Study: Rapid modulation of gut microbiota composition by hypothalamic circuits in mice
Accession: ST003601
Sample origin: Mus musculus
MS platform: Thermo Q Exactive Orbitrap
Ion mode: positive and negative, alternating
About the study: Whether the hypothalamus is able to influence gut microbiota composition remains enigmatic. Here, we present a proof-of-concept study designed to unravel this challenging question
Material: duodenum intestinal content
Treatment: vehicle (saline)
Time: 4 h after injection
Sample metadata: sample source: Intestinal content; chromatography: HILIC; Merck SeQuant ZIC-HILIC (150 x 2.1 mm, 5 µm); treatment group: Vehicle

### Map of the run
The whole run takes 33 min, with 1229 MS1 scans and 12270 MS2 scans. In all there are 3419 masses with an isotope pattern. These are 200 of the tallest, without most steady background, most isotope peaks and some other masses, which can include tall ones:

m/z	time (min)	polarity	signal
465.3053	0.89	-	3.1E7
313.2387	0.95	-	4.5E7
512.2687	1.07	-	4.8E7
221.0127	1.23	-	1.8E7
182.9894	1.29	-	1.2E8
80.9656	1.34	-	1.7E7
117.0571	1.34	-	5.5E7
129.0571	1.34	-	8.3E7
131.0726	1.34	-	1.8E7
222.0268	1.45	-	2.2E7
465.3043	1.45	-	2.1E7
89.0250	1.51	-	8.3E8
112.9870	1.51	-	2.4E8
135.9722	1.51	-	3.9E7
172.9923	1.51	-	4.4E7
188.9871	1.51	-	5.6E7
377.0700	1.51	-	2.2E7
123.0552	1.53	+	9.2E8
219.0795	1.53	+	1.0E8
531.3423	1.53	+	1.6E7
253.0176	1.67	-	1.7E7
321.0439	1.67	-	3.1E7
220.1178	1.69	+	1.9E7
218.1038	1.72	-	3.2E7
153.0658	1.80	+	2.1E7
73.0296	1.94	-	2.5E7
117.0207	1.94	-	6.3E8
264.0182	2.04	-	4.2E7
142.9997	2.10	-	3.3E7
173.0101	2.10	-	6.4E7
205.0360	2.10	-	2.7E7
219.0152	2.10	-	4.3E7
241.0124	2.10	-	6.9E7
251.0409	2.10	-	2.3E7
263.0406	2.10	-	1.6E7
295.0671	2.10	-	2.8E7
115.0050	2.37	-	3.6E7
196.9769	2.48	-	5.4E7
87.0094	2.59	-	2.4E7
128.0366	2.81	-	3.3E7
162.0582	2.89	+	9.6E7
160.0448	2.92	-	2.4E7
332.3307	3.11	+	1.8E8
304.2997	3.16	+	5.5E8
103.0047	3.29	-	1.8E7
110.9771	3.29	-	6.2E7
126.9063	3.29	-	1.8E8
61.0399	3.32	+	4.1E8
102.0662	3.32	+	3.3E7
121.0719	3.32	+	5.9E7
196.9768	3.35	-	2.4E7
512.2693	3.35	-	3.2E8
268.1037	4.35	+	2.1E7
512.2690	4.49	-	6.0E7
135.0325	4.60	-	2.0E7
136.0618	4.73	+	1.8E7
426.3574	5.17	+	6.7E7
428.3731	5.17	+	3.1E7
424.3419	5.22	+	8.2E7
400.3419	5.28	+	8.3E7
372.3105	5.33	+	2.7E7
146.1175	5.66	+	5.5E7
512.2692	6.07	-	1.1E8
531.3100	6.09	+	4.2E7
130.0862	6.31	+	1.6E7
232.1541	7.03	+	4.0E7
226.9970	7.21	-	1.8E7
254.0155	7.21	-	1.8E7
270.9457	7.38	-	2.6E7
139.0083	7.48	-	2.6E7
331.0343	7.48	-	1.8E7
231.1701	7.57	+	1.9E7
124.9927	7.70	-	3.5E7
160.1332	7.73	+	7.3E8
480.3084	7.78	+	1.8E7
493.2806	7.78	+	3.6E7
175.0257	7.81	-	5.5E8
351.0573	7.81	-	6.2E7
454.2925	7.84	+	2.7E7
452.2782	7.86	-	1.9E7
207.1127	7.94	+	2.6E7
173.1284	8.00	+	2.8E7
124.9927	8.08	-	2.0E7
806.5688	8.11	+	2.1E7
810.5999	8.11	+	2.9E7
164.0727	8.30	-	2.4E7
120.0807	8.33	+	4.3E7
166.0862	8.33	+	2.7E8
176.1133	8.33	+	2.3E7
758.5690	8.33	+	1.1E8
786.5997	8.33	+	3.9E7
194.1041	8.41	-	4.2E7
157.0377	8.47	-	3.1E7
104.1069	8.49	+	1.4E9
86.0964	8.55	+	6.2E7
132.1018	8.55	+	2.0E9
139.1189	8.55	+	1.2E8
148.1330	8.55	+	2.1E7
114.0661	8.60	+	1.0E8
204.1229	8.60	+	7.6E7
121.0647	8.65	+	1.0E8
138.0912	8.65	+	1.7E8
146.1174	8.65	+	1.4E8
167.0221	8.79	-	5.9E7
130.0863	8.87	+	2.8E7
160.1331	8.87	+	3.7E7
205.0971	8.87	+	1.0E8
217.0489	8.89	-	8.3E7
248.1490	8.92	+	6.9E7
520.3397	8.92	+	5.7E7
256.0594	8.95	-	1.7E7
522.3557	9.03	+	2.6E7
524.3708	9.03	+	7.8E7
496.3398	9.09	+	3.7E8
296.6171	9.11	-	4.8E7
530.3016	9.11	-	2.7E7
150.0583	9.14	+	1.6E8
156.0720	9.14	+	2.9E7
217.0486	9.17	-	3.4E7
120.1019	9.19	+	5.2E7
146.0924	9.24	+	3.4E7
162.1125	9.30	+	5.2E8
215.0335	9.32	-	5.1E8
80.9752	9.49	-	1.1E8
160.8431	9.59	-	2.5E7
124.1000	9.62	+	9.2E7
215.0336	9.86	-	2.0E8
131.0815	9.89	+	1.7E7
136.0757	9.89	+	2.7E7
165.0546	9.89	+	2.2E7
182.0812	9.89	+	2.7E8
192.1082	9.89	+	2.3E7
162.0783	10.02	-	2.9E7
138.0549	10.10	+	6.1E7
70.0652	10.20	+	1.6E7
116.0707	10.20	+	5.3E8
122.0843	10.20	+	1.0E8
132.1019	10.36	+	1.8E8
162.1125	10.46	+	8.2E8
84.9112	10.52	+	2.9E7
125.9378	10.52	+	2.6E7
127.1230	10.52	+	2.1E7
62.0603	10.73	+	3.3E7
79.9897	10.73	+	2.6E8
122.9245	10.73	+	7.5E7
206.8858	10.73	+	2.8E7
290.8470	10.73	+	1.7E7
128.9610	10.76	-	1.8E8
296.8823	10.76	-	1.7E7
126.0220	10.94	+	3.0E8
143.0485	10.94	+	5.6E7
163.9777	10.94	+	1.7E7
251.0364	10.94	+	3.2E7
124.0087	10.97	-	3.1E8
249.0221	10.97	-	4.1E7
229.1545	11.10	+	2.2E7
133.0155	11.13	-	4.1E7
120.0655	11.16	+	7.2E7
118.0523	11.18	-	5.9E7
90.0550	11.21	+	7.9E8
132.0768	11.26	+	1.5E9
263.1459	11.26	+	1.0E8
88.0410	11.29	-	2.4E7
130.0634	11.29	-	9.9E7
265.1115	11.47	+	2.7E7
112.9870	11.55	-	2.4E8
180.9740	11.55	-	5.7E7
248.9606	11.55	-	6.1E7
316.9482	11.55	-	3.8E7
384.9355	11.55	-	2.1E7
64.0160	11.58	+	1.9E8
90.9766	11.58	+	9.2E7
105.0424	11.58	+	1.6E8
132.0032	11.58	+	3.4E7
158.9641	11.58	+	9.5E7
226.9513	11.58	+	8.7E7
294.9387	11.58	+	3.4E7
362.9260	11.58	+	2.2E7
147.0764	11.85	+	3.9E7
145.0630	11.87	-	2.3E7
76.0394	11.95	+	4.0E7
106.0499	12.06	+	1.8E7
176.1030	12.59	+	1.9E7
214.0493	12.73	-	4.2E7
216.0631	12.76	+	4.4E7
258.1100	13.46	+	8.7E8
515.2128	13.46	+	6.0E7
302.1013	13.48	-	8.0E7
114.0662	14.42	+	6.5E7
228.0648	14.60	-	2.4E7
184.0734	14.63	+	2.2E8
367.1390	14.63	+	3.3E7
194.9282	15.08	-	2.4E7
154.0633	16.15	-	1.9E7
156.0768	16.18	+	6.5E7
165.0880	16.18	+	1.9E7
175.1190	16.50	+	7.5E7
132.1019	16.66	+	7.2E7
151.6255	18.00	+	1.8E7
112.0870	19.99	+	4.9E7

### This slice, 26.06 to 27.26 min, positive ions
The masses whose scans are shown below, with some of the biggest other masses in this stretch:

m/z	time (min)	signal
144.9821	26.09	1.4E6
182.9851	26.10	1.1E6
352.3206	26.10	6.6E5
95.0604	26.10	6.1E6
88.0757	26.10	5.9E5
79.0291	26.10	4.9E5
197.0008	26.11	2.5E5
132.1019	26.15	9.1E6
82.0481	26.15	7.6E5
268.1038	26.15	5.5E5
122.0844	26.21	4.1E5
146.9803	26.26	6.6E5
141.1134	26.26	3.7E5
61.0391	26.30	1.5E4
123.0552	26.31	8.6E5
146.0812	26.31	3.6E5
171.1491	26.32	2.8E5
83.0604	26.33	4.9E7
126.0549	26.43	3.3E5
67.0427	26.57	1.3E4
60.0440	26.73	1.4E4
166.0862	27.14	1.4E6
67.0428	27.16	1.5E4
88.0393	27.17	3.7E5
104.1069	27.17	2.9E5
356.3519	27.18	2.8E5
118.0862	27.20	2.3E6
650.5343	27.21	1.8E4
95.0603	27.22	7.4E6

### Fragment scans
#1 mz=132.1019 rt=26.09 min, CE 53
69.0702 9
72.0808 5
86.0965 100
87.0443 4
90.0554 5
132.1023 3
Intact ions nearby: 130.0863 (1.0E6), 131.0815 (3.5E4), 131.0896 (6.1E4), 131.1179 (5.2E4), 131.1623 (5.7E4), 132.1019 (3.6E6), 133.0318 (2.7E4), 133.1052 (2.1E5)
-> Tentatively Leucine, CC(C)CC(N)C(=O)O or a related isomer (C6H13NO2, [M+H]+). Confidence 0.54.
Peak assignments:
  m/z 69.0702 C5H9+ loss of CH5NO2
  m/z 72.0808 C4H10N+ loss of C2H4O2
  m/z 86.0965 C5H12N+ loss of CH2O2
  m/z 87.0443 C4H7O2+ loss of C2H7N
  m/z 90.0554 C3H8NO2+ loss of C3H6
  m/z 132.1023 C6H14NO2+ precursor
Structure candidates for C6H13NO2 [M+H]+, most likely first:
  27% Leucine, CC(C)CC(N)C(=O)O
  9% Isoleucine, CCC(C)C(N)C(=O)O
  64% something else

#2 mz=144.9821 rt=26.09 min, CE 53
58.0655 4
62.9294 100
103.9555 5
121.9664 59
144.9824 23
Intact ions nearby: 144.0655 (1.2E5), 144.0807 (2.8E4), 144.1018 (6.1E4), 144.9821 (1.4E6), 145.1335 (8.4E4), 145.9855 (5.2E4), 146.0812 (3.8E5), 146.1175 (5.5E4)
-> Likely inorganic or metal-containing ion. Confidence 0.80.

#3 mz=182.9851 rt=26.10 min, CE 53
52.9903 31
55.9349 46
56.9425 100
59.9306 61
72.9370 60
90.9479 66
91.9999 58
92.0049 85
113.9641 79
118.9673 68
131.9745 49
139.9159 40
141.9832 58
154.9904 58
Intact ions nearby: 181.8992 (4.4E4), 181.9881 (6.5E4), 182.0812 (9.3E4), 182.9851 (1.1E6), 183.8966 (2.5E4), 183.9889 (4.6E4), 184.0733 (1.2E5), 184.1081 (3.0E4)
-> Likely inorganic or metal-containing ion. Confidence 0.80.

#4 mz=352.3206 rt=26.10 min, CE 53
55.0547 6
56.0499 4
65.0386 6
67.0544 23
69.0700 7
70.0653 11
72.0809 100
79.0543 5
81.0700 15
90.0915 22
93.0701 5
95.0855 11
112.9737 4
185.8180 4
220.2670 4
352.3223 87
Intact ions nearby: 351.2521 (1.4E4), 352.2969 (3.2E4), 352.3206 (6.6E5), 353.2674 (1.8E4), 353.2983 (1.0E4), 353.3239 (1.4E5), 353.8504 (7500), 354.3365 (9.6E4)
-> Tentatively 2-(dimethylamino)ethyl (9Z,12Z)-octadeca-9,12-dienoate, CCCCCC=CCC=CCCCCCCCC(=O)OCCN(C)C or a related isomer (C22H41NO2, [M+H]+). Confidence 0.55. Likely class: Fatty Acyls.
Peak assignments:
  m/z 55.0547 C4H7+
  m/z 56.0499 C3H6N+
  m/z 65.0386 C5H5+
  m/z 67.0544 C5H7+
  m/z 69.0700 C5H9+
  m/z 70.0653 C4H8N+
  m/z 72.0809 C4H10N+
  m/z 79.0543 C6H7+
  m/z 81.0700 C6H9+
  m/z 90.0915 C4H12NO+
  m/z 93.0701 C7H9+
  m/z 95.0855 C7H11+
  m/z 352.3223 C22H42NO2+ precursor

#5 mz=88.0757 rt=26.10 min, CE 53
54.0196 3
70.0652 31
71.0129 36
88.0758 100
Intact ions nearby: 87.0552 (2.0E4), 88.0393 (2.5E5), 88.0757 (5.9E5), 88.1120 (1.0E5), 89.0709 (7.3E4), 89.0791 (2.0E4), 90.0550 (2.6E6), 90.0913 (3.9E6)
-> C4H10NO+; most likely C4H9NO as [M+H]+. No structure assigned.

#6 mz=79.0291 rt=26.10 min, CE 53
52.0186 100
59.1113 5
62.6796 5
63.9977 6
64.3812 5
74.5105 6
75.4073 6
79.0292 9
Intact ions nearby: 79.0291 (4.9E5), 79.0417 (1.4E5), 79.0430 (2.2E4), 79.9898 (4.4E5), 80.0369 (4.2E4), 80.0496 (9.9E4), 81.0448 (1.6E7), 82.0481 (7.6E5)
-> C4H3N2+; most likely C4H2N2 as [M+H]+. No structure assigned. Confidence 0.93.
Peak assignments:
  m/z 52.0186 C3H2N+ loss of HCN
  m/z 79.0292 C4H3N2+ precursor
Structure candidates for C4H2N2 [M+H]+, most likely first:
  37% fumaronitrile, N#CC=CC#N
  63% something else

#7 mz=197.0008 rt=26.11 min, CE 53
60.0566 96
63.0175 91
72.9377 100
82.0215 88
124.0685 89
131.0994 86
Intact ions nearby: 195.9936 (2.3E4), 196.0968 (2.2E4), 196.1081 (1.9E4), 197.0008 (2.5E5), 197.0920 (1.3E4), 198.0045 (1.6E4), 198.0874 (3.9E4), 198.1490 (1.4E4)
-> Likely inorganic or metal-containing ion. This scan alone may not settle the call. Confidence 0.78.

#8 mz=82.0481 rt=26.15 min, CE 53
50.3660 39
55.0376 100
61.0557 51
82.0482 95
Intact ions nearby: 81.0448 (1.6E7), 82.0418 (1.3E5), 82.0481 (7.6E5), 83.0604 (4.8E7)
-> Ion formula probably C4H5N2+. What was isolated is the M+1 isotope of that ion.

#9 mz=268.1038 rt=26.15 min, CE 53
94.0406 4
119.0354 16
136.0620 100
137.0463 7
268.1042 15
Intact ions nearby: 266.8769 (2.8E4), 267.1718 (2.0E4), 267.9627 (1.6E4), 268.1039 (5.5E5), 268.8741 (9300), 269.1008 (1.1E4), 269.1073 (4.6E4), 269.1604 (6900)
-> Likely Adenosine, Nc1ncnc2c1ncn2C1OC(CO)C(O)C1O (C10H13N5O4, [M+H]+). Confidence 0.84.
Peak assignments:
  m/z 119.0354 C5H3N4+
  m/z 136.0620 C5H6N5+ protonated adenine
  m/z 137.0463 C5H5N4O+
  m/z 268.1042 C10H14N5O4+ precursor
Structure candidates for C10H13N5O4 [M+H]+, most likely first:
  84% Adenosine, Nc1ncnc2c1ncn2C1OC(CO)C(O)C1O
  16% something else

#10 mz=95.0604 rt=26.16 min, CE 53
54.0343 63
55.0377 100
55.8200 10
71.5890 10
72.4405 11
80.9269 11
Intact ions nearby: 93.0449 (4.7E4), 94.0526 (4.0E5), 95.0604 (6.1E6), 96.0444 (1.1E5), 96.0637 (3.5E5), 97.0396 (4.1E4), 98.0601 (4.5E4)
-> Ion formula probably C5H7N2+. Some main peaks are unassigned, so the spectrum may be mixed.

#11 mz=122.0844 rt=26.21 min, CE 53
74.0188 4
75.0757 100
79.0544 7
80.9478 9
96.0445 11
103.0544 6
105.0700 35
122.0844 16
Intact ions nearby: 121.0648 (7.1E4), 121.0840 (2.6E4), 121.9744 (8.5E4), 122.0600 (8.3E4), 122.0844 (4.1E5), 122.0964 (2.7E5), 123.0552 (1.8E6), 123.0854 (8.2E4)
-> Fragments with one fitting formula: 79.0544 C6H7+. The spectrum may be mixed.

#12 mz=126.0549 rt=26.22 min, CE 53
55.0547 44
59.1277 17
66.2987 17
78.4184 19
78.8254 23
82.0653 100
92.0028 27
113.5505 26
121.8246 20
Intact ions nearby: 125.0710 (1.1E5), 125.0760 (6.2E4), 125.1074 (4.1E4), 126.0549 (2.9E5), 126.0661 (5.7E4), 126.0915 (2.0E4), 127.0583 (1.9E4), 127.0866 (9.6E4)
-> C6H8NO2+; most likely C6H7NO2 as [M+H]+. No structure assigned. Some main peaks are unassigned, so the spectrum may be mixed.

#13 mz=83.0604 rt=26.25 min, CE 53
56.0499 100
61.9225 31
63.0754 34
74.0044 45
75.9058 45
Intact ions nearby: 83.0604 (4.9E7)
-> C4H7N2+; most likely C4H6N2 as [M+H]+. No structure assigned. Some main peaks are unassigned, so the spectrum may be mixed.

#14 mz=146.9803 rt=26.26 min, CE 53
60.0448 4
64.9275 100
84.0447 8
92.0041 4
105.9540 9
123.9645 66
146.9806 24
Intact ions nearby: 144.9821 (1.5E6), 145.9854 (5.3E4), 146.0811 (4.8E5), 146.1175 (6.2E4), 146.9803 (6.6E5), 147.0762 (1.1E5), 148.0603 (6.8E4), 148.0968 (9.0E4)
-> Likely inorganic or metal-containing ion. Confidence 0.80.

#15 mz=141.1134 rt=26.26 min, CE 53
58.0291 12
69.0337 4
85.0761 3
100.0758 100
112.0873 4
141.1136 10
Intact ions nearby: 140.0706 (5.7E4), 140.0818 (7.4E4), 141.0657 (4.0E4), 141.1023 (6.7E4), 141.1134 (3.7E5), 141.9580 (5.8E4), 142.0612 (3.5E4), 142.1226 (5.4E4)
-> Ion formula C6H13N4+; adduct and structure open.

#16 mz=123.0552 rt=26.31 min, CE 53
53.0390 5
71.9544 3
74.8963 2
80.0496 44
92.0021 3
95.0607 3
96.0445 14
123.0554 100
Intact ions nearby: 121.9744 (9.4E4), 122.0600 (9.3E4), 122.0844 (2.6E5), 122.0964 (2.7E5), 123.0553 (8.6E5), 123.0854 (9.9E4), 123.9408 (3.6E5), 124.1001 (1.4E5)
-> Likely Nicotinamide, NC(=O)c1cccnc1 (C6H6N2O, [M+H]+). Confidence 0.89.
Peak assignments:
  m/z 53.0390 C4H5+ loss of C2H2N2O
  m/z 80.0496 C5H6N+ loss of HNCO
  m/z 95.0607 C5H7N2+ loss of CO
  m/z 96.0445 C5H6NO+ loss of HCN
  m/z 123.0554 C6H7N2O+ precursor
Structure candidates for C6H6N2O [M+H]+, most likely first:
  89% Nicotinamide, NC(=O)c1cccnc1
  4% Isonicotinamide, NC(=O)c1ccncc1
  7% something else

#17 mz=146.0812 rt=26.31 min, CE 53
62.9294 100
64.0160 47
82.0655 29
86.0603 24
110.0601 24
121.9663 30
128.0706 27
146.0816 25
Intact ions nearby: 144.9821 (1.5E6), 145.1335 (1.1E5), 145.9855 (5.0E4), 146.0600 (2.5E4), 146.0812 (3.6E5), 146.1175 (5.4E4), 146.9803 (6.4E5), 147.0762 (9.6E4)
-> Ion formula probably C6H12NO3+. Confidence 0.50.
Peak assignments:
  m/z 82.0655 C5H8N+ loss of CH2O2 + H2O
  m/z 86.0603 C4H8NO+ loss of C2H4O2
  m/z 110.0601 C6H8NO+ loss of 2 H2O
  m/z 128.0706 C6H10NO2+ loss of H2O
  m/z 146.0816 C6H12NO3+ precursor

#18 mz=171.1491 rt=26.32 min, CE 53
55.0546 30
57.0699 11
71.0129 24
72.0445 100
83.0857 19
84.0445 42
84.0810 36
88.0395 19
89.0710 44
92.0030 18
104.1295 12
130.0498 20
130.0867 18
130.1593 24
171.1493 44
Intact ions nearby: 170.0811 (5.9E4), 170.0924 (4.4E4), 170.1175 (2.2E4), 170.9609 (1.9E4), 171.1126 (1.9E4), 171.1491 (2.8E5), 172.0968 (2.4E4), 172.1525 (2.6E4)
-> [M+H]+ of C9H18N2O; best candidate, uncertain: 3-Cyclohexyl-1,1-dimethylurea, CN(C)C(=O)NC1CCCCC1. Confidence 0.61.
Peak assignments:
  m/z 55.0546 C4H7+
  m/z 57.0699 C4H9+
  m/z 72.0445 C3H6NO+ loss of C6H13N
  m/z 83.0857 C6H11+ loss of C3H8N2O
  m/z 84.0445 C4H6NO+ loss of C5H13N
  m/z 84.0810 C5H10N+ loss of C4H9NO
  m/z 89.0710 C3H9N2O+ loss of C6H10
  m/z 171.1493 C9H19N2O+ precursor
Structure candidates for C9H18N2O [M+H]+, most likely first:
  61% 3-Cyclohexyl-1,1-dimethylurea, CN(C)C(=O)NC1CCCCC1
  10% N,N,4,4,6-pentamethyl-5,6-dihydro-1,3-oxazin-2-amine, CC1CC(C)(C)N=C(N(C)C)O1
  29% something else

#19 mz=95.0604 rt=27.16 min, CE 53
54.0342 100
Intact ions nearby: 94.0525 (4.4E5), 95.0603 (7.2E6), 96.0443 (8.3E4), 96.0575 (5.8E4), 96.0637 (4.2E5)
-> Ion formula C5H7N2+; adduct and structure open. Confidence 1.00.
Peak assignments:
  m/z 54.0342 C3H4N+ loss of C2H3N

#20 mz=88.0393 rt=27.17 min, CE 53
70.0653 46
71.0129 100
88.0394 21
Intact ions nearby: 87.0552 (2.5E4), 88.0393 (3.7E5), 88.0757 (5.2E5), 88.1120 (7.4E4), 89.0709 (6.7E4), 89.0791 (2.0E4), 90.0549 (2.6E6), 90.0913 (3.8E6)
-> Ion formula C3H6NO2+; adduct and structure open. Confidence 0.99.
Peak assignments:
  m/z 71.0129 C3H3O2+ loss of NH3
  m/z 88.0394 C3H6NO2+ precursor

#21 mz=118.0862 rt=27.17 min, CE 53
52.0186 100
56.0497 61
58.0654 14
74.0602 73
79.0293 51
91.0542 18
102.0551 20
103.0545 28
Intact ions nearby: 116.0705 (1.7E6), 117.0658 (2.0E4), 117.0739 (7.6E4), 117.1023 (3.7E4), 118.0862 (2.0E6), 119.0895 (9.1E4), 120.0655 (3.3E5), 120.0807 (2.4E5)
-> Ion formula C5H12NO2+; adduct and structure open. Confidence 0.99.
Peak assignments:
  m/z 52.0186 C3H2N+
  m/z 56.0497 C3H6N+ loss of C2H6O2
  m/z 58.0654 C3H8N+ loss of C2H4O2
  m/z 74.0602 C3H8NO+ loss of C2H4O
  m/z 102.0551 C4H8NO2+ loss of CH4

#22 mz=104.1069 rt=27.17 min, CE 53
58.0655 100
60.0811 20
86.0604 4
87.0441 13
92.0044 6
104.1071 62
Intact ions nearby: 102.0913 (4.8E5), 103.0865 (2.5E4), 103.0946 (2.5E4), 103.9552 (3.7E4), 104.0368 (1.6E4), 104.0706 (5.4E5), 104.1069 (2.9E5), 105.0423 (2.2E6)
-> Ion formula C5H14NO+; adduct and structure open. Confidence 1.00. Likely class: Organonitrogen compounds.
Peak assignments:
  m/z 58.0655 C3H8N+ loss of C2H6O
  m/z 60.0811 C3H10N+ loss of C2H4O
  m/z 104.1071 C5H14NO+ precursor

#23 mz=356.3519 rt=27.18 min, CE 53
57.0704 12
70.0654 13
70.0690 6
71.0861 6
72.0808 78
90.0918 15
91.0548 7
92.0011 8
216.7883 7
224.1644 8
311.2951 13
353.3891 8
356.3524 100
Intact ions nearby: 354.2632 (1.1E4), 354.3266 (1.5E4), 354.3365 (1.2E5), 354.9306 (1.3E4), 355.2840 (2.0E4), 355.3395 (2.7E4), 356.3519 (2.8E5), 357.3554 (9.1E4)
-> C22H46NO2+; most likely C22H45NO2 as [M+H]+. No structure assigned. Confidence 0.96.
Peak assignments:
  m/z 57.0704 C4H9+
  m/z 70.0654 C4H8N+
  m/z 71.0861 C5H11+
  m/z 72.0808 C4H10N+
  m/z 90.0918 C4H12NO+
  m/z 91.0548 C7H7+
  m/z 311.2951 C20H39O2+ loss of C2H7N
  m/z 356.3524 C22H46NO2+ precursor
Structure candidates for C22H45NO2 [M+H]+, most likely first:
  28% 2-(dimethylamino)ethyl octadecanoate, CCCCCCCCCCCCCCCCCC(=O)OCCN(C)C
  4% 1-(dimethylamino)ethyl octadecanoate, CCCCCCCCCCCCCCCCCC(=O)OC(C)N(C)C
  68% something else

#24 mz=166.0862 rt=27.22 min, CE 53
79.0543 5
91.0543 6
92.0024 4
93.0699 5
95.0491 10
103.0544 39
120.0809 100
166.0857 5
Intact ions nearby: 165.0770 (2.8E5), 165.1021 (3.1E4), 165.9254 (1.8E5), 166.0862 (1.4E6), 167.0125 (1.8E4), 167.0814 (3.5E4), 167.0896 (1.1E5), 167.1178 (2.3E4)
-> [M+H]+ of Phenylalanine (C9H11NO2); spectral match. NC(Cc1ccccc1)C(=O)O.
Peak assignments:
  m/z 79.0543 C6H7+ (*c1ccccc1)
  m/z 91.0543 C7H7+ benzyl/tropylium
  m/z 93.0699 C7H9+ (*Cc1ccccc1)
  m/z 95.0491 C6H7O+ loss of C3H5NO
  m/z 103.0544 C8H7+ loss of CH5NO2
  m/z 120.0809 C8H10N+ phenylalanine immonium
  m/z 166.0857 C9H12NO2+ precursor

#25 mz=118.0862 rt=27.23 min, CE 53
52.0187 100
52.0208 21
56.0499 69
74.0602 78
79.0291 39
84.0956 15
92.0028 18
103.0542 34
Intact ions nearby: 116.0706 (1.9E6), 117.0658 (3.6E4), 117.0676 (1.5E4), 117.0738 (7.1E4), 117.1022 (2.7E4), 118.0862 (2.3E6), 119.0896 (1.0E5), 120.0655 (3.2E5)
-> Ion formula C5H12NO2+; adduct and structure open. Confidence 0.99.
Peak assignments:
  m/z 52.0187 C3H2N+
  m/z 56.0499 C3H6N+ loss of C2H6O2
  m/z 74.0602 C3H8NO+ loss of C2H4O

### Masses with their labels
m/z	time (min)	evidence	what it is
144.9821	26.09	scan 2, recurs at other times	probably an inorganic or metal-containing ion (perhaps background, or a peak's tail)
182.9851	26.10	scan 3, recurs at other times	probably an inorganic or metal-containing ion (perhaps background, or a peak's tail)
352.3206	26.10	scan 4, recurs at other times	tentatively 2-(dimethylamino)ethyl (9Z,12Z)-octadeca-9,12-dienoate or an isomer, C22H41NO2 [M+H]+ (perhaps background, or a peak's tail)
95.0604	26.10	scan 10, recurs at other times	tentatively C5H7N2+ (the spectrum may be mixed) (perhaps background, or a peak's tail)
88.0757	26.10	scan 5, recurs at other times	probably C4H9NO [M+H]+ (perhaps background, or a peak's tail)
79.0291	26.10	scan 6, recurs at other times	probably C4H2N2 [M+H]+ (perhaps background, or a peak's tail)
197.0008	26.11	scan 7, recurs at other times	probably an inorganic or metal-containing ion (perhaps background, or a peak's tail)
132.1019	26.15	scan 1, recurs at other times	tentatively Leucine or an isomer, C6H13NO2 [M+H]+ (perhaps background, or a peak's tail)
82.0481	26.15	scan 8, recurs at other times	perhaps an isotope peak of C4H5N2+ (perhaps background, or a peak's tail)
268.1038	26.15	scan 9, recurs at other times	likely Adenosine, C10H13N5O4 [M+H]+ (perhaps background, or a peak's tail)
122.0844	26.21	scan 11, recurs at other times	not assigned (perhaps background, or a peak's tail)
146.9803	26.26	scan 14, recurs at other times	probably an inorganic or metal-containing ion (perhaps background, or a peak's tail)
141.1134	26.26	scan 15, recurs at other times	probably C6H13N4+ (perhaps background, or a peak's tail)
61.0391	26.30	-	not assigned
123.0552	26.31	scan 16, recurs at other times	likely Nicotinamide, C6H6N2O [M+H]+ (perhaps background, or a peak's tail)
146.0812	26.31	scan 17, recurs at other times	tentatively C6H12NO3+ (perhaps background, or a peak's tail)
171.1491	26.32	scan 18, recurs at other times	tentatively 3-Cyclohexyl-1,1-dimethylurea, C9H18N2O [M+H]+ (perhaps background, or a peak's tail)
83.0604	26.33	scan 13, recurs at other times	probably C4H6N2 [M+H]+ (the spectrum may be mixed) (perhaps background, or a peak's tail)
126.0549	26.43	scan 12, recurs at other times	probably C6H7NO2 [M+H]+ (the spectrum may be mixed) (perhaps background, or a peak's tail)
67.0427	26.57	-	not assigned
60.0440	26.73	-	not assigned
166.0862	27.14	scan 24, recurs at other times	putatively Phenylalanine, C9H11NO2 [M+H]+ (perhaps background, or a peak's tail)
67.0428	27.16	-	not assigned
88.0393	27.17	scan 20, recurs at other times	C3H6NO2+ (perhaps background, or a peak's tail)
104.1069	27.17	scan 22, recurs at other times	C5H14NO+ (perhaps background, or a peak's tail)
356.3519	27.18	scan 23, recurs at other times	probably C22H45NO2 [M+H]+ (perhaps background, or a peak's tail)
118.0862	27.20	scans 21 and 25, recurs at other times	C5H12NO2+ (perhaps background, or a peak's tail)
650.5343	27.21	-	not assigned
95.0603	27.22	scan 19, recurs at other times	C5H7N2+ (perhaps background, or a peak's tail)